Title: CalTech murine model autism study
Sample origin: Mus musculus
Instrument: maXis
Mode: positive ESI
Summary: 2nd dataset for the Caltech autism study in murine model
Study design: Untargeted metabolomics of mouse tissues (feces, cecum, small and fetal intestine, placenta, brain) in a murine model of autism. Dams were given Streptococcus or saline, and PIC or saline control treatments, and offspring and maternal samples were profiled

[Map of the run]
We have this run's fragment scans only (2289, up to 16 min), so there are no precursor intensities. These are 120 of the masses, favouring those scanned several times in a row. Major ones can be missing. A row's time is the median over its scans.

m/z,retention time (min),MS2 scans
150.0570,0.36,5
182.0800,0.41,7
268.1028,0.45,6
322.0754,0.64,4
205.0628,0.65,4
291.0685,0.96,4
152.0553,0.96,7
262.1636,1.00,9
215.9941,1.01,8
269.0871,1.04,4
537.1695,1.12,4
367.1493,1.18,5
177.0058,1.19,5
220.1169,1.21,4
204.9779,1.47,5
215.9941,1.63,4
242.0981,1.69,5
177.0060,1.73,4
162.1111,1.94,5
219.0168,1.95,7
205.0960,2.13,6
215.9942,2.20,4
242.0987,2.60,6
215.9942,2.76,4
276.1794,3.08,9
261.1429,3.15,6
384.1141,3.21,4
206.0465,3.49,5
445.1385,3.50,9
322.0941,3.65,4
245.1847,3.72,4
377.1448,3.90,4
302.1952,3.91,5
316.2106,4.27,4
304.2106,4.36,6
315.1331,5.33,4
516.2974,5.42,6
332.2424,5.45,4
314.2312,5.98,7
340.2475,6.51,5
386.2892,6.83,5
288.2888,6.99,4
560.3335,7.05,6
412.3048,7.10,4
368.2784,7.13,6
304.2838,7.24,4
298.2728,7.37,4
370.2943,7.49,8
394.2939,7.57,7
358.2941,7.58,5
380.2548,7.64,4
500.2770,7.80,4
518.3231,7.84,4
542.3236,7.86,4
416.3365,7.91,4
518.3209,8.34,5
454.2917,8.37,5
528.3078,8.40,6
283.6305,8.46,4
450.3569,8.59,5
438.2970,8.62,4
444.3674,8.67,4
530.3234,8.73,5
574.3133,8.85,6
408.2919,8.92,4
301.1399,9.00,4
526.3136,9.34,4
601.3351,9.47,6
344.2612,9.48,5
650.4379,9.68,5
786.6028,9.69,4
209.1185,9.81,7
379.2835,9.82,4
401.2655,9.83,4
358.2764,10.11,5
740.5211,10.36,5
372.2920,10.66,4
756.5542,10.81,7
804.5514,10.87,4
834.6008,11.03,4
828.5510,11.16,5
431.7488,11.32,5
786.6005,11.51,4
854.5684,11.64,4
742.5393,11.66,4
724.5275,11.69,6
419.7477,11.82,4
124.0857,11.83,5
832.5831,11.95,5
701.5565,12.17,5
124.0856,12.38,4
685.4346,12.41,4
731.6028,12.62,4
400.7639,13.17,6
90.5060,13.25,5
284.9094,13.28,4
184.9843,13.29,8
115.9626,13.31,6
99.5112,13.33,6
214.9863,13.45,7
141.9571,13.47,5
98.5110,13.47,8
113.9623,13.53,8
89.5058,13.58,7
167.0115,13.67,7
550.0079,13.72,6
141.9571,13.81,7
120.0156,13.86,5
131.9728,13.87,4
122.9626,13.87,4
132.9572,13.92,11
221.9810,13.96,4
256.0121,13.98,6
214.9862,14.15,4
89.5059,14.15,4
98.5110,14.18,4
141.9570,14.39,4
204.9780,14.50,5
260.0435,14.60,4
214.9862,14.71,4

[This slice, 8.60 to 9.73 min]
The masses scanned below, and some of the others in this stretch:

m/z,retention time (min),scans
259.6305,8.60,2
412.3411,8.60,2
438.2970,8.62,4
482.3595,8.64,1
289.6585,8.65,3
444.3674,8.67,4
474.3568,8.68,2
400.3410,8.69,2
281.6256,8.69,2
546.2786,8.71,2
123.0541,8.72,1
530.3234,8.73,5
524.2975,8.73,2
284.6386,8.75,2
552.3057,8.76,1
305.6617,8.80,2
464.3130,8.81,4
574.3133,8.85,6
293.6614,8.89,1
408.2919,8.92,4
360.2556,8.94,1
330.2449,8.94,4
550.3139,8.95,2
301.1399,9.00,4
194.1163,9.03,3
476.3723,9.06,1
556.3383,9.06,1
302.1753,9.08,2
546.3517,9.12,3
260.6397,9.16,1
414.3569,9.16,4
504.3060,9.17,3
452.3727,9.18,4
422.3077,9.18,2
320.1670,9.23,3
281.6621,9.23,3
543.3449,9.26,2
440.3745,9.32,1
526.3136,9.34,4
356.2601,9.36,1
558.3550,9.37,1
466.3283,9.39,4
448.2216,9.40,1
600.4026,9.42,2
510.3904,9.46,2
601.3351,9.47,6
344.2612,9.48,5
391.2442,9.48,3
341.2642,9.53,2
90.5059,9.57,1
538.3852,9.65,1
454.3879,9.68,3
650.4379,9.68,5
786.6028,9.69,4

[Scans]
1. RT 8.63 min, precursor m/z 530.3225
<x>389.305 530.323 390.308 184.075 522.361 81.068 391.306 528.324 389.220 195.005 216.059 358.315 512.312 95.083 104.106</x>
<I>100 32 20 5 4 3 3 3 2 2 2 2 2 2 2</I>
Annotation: LPE 22:4, C27H48NO7P, [M+H]+; lysophosphatidylethanolamine by its class-specific fragments.
Peaks:
  389.305 C25H41O3+
  530.323 precursor

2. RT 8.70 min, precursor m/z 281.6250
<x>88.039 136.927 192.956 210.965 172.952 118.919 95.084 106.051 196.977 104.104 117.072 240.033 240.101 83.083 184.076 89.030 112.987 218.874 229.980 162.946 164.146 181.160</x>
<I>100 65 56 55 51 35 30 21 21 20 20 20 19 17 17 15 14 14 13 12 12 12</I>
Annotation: No confident formula. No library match.

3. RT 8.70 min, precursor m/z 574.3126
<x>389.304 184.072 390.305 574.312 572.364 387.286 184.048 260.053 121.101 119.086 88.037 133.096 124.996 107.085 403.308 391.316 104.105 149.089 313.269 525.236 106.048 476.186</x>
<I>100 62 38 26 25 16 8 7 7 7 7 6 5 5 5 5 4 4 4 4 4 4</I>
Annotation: C28H49NO9P+; most likely C28H48NO9P as [M+H]+. No structure assigned. Estimated probability 0.88. Likely class: Glycerophospholipids.
Peaks:
  104.105 C5H14NO+
  107.085 C8H11+
  121.101 C9H13+
  184.072 C5H15NO4P+
  387.286 C25H39O3+
  389.304 C25H41O3+
  391.316 C25H43O3+
  574.312 precursor

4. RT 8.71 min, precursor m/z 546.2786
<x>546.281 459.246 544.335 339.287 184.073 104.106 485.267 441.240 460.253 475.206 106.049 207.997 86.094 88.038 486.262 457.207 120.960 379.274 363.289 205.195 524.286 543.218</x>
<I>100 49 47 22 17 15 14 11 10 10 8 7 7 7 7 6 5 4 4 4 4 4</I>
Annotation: Tentatively the lipid LPS 18:1 (C24H46NO9P, [M+Na]+). This scan alone may not settle the call. Estimated probability 0.54.
Peaks:
  88.038 C3H6NO2+
  104.106 C5H14NO+
  106.049 C3H8NO3+
  205.195 C15H25+
  207.997 C3H8NNaO6P+
  339.287 C21H39O3+
  363.289 C23H39O3+
  546.281 precursor

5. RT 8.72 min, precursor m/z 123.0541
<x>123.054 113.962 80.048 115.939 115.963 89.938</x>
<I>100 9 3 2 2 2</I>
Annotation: C6H7N2O+; most likely C6H6N2O as [M+H]+. No structure assigned.

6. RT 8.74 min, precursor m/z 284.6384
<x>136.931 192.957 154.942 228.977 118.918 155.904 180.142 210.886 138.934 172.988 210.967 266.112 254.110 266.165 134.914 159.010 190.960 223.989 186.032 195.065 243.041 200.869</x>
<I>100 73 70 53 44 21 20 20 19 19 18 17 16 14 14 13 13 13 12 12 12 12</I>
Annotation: Likely inorganic or metal-containing ion. This scan alone may not settle the call. Estimated probability 0.78.

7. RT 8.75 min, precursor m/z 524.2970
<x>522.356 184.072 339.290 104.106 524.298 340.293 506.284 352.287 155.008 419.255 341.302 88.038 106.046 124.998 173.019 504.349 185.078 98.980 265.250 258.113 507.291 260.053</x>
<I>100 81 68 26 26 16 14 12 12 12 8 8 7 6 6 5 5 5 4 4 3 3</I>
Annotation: Elutes with scan 4, and together they fit one molecule, C24H46NO9P, as [M+Na]+ there and [M+H]+ here. That would make the ion C24H47NO9P+.

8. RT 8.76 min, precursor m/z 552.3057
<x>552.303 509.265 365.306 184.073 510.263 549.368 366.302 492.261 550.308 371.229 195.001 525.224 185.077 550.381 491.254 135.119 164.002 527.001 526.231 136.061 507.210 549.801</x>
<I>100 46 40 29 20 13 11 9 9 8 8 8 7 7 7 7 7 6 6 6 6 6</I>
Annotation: Comes out with scan 1, and the two masses fit one molecule, C27H48NO7P, as [M+H]+ there and [M+Na]+ here. So this ion is probably C27H48NNaO7P+.

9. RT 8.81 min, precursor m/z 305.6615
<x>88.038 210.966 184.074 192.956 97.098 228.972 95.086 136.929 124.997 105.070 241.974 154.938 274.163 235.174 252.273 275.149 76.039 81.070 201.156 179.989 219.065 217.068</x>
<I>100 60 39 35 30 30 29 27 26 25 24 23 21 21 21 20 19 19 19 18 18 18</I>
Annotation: Low-mass fragments fit 105.070 C8H9+, 95.086 C7H11+, 88.038 C3H6NO2+, 81.070 C6H9+, 76.039 C2H6NO2+. No confident formula. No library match.

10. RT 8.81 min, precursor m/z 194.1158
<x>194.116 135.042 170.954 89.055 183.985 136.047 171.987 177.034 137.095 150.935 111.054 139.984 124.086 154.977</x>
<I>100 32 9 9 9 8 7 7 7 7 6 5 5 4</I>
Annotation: Tentative composition C11H16NO2+. This scan alone may not settle the call.

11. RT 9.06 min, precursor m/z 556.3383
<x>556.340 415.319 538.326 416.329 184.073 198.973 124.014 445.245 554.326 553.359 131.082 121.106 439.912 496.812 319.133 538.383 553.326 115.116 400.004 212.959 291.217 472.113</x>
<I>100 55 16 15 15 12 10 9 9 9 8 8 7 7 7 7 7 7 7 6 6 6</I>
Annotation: Tentative composition C29H51NO7P+. This scan alone may not settle the call.

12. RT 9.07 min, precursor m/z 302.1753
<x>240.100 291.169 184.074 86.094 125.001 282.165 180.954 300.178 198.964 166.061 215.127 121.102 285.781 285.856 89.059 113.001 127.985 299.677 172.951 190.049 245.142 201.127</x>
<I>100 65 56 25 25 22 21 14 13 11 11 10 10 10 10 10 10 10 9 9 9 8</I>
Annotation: Low-mass fragments fit 89.059 C4H9O2+. No confident formula. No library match.

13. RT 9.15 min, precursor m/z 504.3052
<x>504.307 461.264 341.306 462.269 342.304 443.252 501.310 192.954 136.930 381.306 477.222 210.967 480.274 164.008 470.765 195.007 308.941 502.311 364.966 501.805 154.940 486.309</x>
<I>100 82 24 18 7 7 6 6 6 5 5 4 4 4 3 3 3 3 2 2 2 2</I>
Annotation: No confident formula. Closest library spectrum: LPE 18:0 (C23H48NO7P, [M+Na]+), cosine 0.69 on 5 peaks; too weak to name it.

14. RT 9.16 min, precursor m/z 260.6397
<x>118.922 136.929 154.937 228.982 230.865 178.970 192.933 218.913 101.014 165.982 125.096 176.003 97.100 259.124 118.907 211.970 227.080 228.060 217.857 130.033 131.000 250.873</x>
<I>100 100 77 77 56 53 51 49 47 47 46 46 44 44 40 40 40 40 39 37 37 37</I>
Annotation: Likely inorganic or metal-containing ion. Estimated probability 0.65.

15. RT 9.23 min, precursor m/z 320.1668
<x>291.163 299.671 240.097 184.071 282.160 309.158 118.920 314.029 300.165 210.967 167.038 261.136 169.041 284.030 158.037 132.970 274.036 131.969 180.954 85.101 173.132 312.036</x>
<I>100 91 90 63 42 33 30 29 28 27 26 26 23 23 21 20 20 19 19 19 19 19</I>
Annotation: Low-mass fragments fit 173.132 C13H17+, 85.101 C6H13+. No confident formula. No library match.

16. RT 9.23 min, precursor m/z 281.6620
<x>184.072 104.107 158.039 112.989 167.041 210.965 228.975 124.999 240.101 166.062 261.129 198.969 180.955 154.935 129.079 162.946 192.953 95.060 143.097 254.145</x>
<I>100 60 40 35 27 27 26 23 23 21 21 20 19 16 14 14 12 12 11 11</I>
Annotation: No confident formula. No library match.

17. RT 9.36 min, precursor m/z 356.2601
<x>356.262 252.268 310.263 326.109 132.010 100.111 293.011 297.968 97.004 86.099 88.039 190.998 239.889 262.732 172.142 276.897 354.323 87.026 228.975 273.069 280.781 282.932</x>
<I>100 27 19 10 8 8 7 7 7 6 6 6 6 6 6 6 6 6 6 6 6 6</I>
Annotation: Low-mass fragments fit 100.111 C6H14N+, 88.039 C3H6NO2+. No confident formula. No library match.

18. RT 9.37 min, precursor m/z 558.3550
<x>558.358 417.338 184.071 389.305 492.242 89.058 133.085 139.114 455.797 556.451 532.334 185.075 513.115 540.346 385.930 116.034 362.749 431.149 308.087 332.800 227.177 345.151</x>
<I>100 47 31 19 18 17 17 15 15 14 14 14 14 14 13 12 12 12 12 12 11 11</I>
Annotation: Low-mass fragments fit 133.085 C6H13O3+, 116.034 C4H6NO3+, 89.058 C4H9O2+. Often a marker: 133.085 (polyethylene glycol unit), 89.058 (polyethylene glycol unit); isomers are possible. No confident formula. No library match.

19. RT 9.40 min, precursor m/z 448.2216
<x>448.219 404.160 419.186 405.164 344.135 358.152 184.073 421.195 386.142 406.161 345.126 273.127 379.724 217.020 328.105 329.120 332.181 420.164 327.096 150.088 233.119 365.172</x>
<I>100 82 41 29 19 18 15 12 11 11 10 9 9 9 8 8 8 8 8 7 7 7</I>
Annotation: Tentative composition C26H30N3O4+. Estimated probability 0.57.
Peaks:
  273.127 C20H17O+
  358.152 C22H20N3O2+
  365.172 C23H25O4+
  404.160 C23H22N3O4+
  421.195 C24H27N3O4+•
  448.219 precursor

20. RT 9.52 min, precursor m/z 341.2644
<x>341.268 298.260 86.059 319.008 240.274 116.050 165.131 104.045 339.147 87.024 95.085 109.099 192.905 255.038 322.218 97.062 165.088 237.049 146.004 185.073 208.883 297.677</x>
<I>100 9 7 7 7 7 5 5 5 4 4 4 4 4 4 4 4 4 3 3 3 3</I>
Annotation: Low-mass fragments fit 95.085 C7H11+, 86.059 C4H8NO+. No confident formula. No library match.

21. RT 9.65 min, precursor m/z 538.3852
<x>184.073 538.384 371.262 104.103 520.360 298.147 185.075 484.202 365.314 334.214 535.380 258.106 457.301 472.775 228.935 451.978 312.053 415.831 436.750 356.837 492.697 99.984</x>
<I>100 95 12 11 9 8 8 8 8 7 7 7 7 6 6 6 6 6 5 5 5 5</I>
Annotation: C27H57NO7P+; most likely C27H56NO7P as [M+H]+. No structure assigned. Estimated probability 0.76. Likely class: Glycerophospholipids.
Peaks:
  184.073 C5H15NO4P+
  334.214 C16H33NO4P+
  365.314 C20H46O3P+
  538.384 precursor

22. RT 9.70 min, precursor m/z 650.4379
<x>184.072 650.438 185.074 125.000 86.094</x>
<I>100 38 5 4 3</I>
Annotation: Tentatively the lipid PC 25:1;O (C33H64NO9P, [M+H]+). This scan alone may not settle the call. Estimated probability 0.69.
Peaks:
  125.000 C2H6O4P+
  184.072 C5H15NO4P+
  650.438 precursor

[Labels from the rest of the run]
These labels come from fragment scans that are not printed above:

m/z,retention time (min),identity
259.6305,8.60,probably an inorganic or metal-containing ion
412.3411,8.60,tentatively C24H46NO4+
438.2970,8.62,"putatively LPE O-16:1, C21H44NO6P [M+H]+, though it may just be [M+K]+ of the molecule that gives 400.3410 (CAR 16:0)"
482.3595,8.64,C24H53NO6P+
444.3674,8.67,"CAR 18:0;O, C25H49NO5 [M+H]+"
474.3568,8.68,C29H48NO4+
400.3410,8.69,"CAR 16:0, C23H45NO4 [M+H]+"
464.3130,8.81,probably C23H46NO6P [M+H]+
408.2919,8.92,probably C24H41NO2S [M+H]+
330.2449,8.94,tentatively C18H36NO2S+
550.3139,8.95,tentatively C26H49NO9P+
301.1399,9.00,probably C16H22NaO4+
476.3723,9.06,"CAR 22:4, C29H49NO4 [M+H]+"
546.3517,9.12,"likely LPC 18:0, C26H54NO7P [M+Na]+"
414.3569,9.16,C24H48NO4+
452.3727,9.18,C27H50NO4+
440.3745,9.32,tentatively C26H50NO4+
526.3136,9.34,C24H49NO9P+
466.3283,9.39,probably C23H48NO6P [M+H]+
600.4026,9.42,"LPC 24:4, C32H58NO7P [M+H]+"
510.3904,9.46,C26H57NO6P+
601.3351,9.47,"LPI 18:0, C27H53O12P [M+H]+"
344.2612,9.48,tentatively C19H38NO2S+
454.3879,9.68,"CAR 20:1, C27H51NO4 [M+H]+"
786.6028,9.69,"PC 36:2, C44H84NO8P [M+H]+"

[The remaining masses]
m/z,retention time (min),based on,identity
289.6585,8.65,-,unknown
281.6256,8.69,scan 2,unknown
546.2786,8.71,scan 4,"tentatively LPS 18:1, C24H46NO9P [M+Na]+"
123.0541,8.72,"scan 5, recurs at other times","probably C6H6N2O [M+H]+ (perhaps background, or a peak's tail)"
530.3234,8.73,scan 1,"LPE 22:4, C27H48NO7P [M+H]+"
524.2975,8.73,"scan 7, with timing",probably [M+H]+ of the molecule that gives 546.2786 (tentatively LPS 18:1)
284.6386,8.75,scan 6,probably an inorganic or metal-containing ion
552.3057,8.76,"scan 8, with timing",probably [M+Na]+ of the molecule that gives 530.3234 (LPE 22:4)
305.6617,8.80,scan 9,unknown
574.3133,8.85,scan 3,probably C28H48NO9P [M+H]+
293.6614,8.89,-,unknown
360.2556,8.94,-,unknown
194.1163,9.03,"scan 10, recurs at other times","tentatively C11H16NO2+ (perhaps background, or a peak's tail)"
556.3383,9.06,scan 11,tentatively C29H51NO7P+
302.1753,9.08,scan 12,unknown
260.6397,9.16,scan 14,probably an inorganic or metal-containing ion
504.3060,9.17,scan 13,unknown
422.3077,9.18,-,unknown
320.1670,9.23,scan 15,unknown
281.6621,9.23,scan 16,unknown
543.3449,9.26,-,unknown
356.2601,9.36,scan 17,unknown
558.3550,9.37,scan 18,unknown
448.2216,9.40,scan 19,tentatively C26H30N3O4+
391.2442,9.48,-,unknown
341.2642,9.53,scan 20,unknown
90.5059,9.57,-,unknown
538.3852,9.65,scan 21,probably C27H56NO7P [M+H]+
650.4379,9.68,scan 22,"tentatively PC 25:1;O, C33H64NO9P [M+H]+"

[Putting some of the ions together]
- At 8.71 min, 2 masses probably come from one molecule, tentatively LPS 18:1 (C24H46NO9P): 546.2786 [M+Na]+ and 524.2975 [M+H]+.
- At 8.73 min, 2 masses probably come from one molecule, LPE 22:4 (C27H48NO7P): 530.3234 [M+H]+ and 552.3057 [M+Na]+.